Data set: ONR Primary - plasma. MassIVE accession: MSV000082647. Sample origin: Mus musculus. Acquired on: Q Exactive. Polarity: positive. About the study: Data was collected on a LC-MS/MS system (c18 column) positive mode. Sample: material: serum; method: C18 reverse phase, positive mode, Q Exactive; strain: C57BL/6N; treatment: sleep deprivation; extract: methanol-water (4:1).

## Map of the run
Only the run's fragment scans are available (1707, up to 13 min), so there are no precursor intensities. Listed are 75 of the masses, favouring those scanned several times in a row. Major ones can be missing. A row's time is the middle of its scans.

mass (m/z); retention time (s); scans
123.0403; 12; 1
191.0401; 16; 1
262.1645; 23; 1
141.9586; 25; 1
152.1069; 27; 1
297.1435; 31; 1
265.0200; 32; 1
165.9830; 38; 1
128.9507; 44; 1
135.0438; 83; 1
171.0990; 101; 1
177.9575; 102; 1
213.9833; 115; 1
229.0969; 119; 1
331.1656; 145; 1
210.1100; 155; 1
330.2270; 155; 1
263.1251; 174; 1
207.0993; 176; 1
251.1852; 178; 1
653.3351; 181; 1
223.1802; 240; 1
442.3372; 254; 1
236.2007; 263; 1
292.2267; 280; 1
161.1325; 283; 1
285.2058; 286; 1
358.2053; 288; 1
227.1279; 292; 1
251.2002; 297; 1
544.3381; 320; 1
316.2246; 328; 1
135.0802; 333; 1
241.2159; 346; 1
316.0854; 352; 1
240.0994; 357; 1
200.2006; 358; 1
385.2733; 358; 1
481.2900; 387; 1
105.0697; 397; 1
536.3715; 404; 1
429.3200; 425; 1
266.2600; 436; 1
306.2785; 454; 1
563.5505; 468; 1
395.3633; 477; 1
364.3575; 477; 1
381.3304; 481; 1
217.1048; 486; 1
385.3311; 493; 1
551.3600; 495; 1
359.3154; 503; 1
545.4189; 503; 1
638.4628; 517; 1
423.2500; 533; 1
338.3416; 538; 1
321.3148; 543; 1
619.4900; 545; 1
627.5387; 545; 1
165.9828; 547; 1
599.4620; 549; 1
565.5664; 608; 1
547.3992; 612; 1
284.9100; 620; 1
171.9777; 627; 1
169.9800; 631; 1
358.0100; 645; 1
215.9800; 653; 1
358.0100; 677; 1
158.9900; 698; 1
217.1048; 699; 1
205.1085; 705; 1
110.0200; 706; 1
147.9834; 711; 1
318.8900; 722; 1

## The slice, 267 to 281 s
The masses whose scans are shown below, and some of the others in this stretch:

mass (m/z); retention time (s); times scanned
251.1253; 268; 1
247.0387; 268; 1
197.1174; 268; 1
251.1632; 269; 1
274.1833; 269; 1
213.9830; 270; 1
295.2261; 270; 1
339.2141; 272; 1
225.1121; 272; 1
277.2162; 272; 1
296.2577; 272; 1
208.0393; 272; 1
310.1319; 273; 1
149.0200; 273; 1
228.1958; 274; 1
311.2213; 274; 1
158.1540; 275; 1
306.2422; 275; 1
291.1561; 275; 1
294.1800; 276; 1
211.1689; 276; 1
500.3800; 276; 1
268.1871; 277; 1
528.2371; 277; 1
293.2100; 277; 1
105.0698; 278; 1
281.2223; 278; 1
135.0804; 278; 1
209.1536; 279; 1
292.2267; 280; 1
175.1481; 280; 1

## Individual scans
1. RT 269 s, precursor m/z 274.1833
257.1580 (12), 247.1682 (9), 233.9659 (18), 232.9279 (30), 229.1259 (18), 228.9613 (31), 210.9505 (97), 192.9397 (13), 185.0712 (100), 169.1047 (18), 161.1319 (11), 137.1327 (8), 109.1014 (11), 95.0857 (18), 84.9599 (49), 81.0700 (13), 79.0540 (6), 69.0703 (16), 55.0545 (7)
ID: Ion formula C14H28NO2S+; adduct and structure open. This scan alone may not settle the call. Much of the strong signal is not assigned to this ion.

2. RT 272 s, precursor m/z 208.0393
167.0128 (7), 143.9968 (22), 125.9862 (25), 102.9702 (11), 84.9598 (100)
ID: Probably not a sample metabolite as such: calcium adduct ion, CaC7H10N3O2+. Confidence 0.80.

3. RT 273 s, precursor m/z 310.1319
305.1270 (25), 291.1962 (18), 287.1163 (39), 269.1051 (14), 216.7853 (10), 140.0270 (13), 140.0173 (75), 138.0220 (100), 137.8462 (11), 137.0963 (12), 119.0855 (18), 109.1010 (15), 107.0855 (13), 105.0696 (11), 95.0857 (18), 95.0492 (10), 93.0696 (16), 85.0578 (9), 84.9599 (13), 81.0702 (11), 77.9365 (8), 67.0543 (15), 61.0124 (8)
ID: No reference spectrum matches. Formula: undetermined. Fragments with one fitting formula: 137.0963 C9H13O+, 119.0855 C9H11+, 109.1010 C8H13+, 107.0855 C8H11+, 105.0696 C8H9+, 95.0857 C7H11+, 95.0492 C6H7O+, 93.0696 C7H9+, 81.0702 C6H9+, 67.0543 C5H7+.

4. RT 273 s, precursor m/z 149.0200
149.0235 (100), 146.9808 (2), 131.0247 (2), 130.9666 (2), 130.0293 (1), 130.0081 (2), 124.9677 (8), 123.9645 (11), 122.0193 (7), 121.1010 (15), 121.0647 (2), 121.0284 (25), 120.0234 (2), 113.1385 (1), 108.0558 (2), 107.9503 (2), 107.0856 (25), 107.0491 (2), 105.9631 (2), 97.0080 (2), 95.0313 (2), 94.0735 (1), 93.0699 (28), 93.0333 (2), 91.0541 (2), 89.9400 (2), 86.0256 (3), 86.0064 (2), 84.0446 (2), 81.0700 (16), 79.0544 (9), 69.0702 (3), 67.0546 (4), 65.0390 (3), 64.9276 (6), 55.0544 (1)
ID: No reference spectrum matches. Formula: undetermined. Fragments with one fitting formula: 93.0333 C6H5O+, 65.0390 C5H5+.

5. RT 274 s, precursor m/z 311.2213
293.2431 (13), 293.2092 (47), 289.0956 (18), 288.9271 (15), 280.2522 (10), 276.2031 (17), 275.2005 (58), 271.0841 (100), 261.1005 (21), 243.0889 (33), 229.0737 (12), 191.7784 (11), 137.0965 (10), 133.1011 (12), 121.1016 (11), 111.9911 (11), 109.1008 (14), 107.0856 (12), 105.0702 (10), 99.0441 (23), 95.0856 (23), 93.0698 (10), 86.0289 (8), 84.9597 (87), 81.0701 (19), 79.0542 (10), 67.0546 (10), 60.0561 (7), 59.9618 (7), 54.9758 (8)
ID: Ion formula C18H31O4+; adduct and structure open. This scan alone may not settle the call.

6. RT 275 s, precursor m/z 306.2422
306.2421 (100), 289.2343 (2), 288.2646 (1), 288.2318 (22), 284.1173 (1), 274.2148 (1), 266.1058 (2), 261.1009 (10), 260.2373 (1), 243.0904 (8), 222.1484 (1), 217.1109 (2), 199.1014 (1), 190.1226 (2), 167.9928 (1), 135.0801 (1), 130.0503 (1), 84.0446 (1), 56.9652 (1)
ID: Best ion formula, uncertain: C19H32NO2+. Confidence 0.77.
Peak assignments:
m/z 306.2421 C19H32NO2+ precursor
m/z 288.2318 C19H30NO+ (loss of H2O)
m/z 190.1226 C12H16NO+
m/z 84.0446 C4H6NO+

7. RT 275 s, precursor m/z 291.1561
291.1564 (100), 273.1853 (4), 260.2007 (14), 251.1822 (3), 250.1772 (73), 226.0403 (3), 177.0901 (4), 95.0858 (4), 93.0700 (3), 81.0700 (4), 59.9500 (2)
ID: Best ion formula, uncertain: C15H24NaO4+. Another ion of the same compound would help confirm this.

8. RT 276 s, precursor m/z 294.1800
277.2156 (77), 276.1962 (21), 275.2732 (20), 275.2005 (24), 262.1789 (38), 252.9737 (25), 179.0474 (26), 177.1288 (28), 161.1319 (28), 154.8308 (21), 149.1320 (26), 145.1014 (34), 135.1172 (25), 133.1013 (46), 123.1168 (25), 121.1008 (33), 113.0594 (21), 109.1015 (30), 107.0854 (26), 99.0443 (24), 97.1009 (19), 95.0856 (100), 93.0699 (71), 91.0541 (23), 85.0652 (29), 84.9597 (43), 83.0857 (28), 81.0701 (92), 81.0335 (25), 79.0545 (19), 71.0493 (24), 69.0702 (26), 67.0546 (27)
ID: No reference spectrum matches. Formula: undetermined. Fragments with one fitting formula: 161.1319 C12H17+, 149.1320 C11H17+, 145.1014 C11H13+, 135.1172 C10H15+, 133.1013 C10H13+, 123.1168 C9H15+, 121.1008 C9H13+, 113.0594 C6H9O2+, 109.1015 C8H13+, 107.0854 C8H11+, 99.0443 C5H7O2+, 97.1009 C7H13+, 95.0856 C7H11+, 93.0699 C7H9+, 91.0541 C7H7+, 85.0652 C5H9O+, 83.0857 C6H11+, 81.0701 C6H9+, 81.0335 C5H5O+, 79.0545 C6H7+, 71.0493 C4H7O+, 69.0702 C5H9+, 67.0546 C5H7+. Often a marker: 91.0541 (benzyl or tropylium); isomers are possible.

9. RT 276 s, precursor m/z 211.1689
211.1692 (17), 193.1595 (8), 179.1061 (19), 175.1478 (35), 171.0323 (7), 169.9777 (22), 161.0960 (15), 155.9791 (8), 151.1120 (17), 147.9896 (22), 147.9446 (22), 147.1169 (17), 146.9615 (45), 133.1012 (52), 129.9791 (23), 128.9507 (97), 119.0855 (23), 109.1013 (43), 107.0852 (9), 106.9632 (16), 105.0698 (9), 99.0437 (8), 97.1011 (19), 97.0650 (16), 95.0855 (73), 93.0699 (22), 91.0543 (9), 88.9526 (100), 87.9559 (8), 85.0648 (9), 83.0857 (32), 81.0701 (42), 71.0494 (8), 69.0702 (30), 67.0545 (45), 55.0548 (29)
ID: Best ion formula, uncertain: C13H23O2+. Confidence 0.61.
Peak assignments:
m/z 211.1692 C13H23O2+ precursor
m/z 193.1595 C13H21O+ (loss of H2O)
m/z 175.1478 C13H19+ (loss of 2 H2O)
m/z 151.1120 C10H15O+ (loss of C3H8O)
m/z 147.1169 C11H15+
m/z 133.1012 C10H13+
m/z 109.1013 C8H13+
m/z 107.0852 C8H11+
m/z 105.0698 C8H9+
m/z 99.0437 C5H7O2+
m/z 97.1011 C7H13+
m/z 97.0650 C6H9O+
m/z 95.0855 C7H11+
m/z 93.0699 C7H9+
m/z 91.0543 C7H7+
m/z 85.0648 C5H9O+
m/z 83.0857 C6H11+
m/z 81.0701 C6H9+
m/z 71.0494 C4H7O+
m/z 69.0702 C5H9+
m/z 67.0545 C5H7+
m/z 55.0548 C4H7+

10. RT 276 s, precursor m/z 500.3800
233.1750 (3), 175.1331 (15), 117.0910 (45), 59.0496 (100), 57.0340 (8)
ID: Likely PPG (8), CC(O)COC(C)COC(C)COC(C)COC(C)COC(C)COC(C)COC(C)CO (C24H50O9, [M+NH4]+). Confidence 0.72. Class: Organooxygen compounds.
Peak assignments:
m/z 175.1331 C9H19O3+
m/z 117.0910 C6H13O2+
m/z 59.0496 C3H7O+
m/z 57.0340 C3H5O+
Structure candidates for C24H50O9 [M+NH4]+, most likely first:
PPG (8), CC(O)COC(C)COC(C)COC(C)COC(C)COC(C)COC(C)COC(C)CO (0.72)
CC(O)COC(C)COC(C)COC(C)COCC(C)OCC(C)OCC(C)OCC(C)O (0.06)
not listed (0.22)

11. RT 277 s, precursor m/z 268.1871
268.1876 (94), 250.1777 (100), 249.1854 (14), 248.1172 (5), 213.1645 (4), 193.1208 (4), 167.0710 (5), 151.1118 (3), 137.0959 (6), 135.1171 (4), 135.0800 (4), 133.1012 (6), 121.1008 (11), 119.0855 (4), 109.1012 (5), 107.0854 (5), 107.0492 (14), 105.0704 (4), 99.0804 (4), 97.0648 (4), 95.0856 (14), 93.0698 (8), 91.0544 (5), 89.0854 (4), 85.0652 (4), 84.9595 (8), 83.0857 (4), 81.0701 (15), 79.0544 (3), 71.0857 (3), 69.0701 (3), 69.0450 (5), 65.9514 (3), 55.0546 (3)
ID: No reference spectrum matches. Ranked ion formulas (unconfirmed): C13H27NNaO3+, score 0.11. Mass differences fit H2O to 250.1777.

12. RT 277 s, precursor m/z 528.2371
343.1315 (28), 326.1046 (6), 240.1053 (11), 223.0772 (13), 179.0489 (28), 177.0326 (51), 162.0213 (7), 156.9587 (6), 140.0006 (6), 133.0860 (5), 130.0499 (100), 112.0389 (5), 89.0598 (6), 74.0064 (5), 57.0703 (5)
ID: Tentatively CC(C)(C)c1cc(C(C)(C)C)c(SCC(NC(=O)CCC(N)C(=O)O)C(=O)NCC(=O)O)c(O)c1O or a related isomer (C24H37N3O8S, [M+H]+). Confidence 0.51. Class: Carboxylic acids and derivatives.
Peak assignments:
m/z 343.1315 C15H23N2O5S+
m/z 326.1046 C15H20NO5S+
m/z 240.1053 C12H18NO2S+
m/z 223.0772 C10H13N3OS+•
m/z 140.0006 C2H6NO4S+
m/z 133.0860 C6H13O3+
m/z 130.0499 C5H8NO3+
m/z 112.0389 C5H6NO2+
m/z 89.0598 C4H9O2+
m/z 74.0064 C2H4NS+
m/z 57.0703 C4H9+

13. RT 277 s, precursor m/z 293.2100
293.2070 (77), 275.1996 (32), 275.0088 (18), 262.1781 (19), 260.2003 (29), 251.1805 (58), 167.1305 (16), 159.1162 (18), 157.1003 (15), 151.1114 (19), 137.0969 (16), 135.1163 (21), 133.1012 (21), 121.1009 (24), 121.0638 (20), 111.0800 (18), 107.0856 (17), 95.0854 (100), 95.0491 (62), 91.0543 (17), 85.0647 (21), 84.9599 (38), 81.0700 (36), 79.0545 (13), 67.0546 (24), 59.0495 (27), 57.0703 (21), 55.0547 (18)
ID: Best ion formula, uncertain: C18H29O3+. Confidence 0.87.
Peak assignments:
m/z 275.1996 C18H27O2+ (loss of H2O)
m/z 159.1162 C12H15+
m/z 157.1003 C12H13+
m/z 151.1114 C10H15O+
m/z 137.0969 C9H13O+
m/z 135.1163 C10H15+
m/z 133.1012 C10H13+
m/z 121.1009 C9H13+
m/z 111.0800 C7H11O+
m/z 107.0856 C8H11+
m/z 95.0854 C7H11+
m/z 95.0491 C6H7O+
m/z 91.0543 C7H7+
m/z 85.0647 C5H9O+
m/z 81.0700 C6H9+
m/z 79.0545 C6H7+
m/z 67.0546 C5H7+
m/z 59.0495 C3H7O+
m/z 57.0703 C4H9+
m/z 55.0547 C4H7+

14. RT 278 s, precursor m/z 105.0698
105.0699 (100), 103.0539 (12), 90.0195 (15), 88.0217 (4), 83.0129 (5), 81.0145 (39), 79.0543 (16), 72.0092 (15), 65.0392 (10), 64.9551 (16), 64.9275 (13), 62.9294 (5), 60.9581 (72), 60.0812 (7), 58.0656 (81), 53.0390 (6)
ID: Best ion formula, uncertain: C8H9+. Much of the strong signal is not assigned to this ion.

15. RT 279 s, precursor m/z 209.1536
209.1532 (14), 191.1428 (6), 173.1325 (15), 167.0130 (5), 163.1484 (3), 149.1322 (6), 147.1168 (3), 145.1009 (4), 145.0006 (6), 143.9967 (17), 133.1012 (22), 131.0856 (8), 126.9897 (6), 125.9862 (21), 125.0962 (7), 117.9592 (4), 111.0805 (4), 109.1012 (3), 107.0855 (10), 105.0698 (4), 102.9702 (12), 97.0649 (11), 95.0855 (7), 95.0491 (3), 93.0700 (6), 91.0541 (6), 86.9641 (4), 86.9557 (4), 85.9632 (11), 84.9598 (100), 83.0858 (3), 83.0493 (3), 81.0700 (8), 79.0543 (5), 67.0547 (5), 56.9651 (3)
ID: Ion C13H21O2+, likely [M+H]+ of C13H20O2; structure open. Much of the strong signal is not assigned to this ion.

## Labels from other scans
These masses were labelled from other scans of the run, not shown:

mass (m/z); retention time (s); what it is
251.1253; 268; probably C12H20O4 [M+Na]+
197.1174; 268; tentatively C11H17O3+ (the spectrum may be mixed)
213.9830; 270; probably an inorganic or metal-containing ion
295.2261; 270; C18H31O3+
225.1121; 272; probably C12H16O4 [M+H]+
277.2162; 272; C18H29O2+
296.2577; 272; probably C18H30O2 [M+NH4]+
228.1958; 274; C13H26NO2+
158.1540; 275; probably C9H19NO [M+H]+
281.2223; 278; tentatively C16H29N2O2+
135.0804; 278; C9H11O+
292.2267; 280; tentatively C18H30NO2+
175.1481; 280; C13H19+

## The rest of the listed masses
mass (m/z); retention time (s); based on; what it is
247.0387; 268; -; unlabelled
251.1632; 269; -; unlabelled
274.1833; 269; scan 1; probably C14H28NO2S+ (the spectrum may be mixed)
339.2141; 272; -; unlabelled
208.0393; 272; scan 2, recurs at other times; probably a calcium adduct ion (perhaps background, or a peak's tail)
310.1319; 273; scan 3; unlabelled
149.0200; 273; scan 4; unlabelled
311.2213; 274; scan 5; probably C18H31O4+
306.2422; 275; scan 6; tentatively C19H32NO2+
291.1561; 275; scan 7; tentatively C15H24NaO4+
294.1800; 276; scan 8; unlabelled
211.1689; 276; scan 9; tentatively C13H23O2+
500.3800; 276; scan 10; likely PPG (8), C24H50O9 [M+NH4]+, usually a lab contaminant
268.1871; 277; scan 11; unlabelled
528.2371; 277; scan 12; tentatively CC(C)(C)c1cc(C(C)(C)C)c(SCC(NC(=O)CCC(N)C(=O)O)C(=O)NCC(=O)O)c(O)c1O or an isomer, C24H37N3O8S [M+H]+, usually a lab contaminant
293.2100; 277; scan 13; tentatively C18H29O3+
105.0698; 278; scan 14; tentatively C8H9+ (the spectrum may be mixed)
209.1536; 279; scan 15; probably C13H20O2 [M+H]+ (the spectrum may be mixed)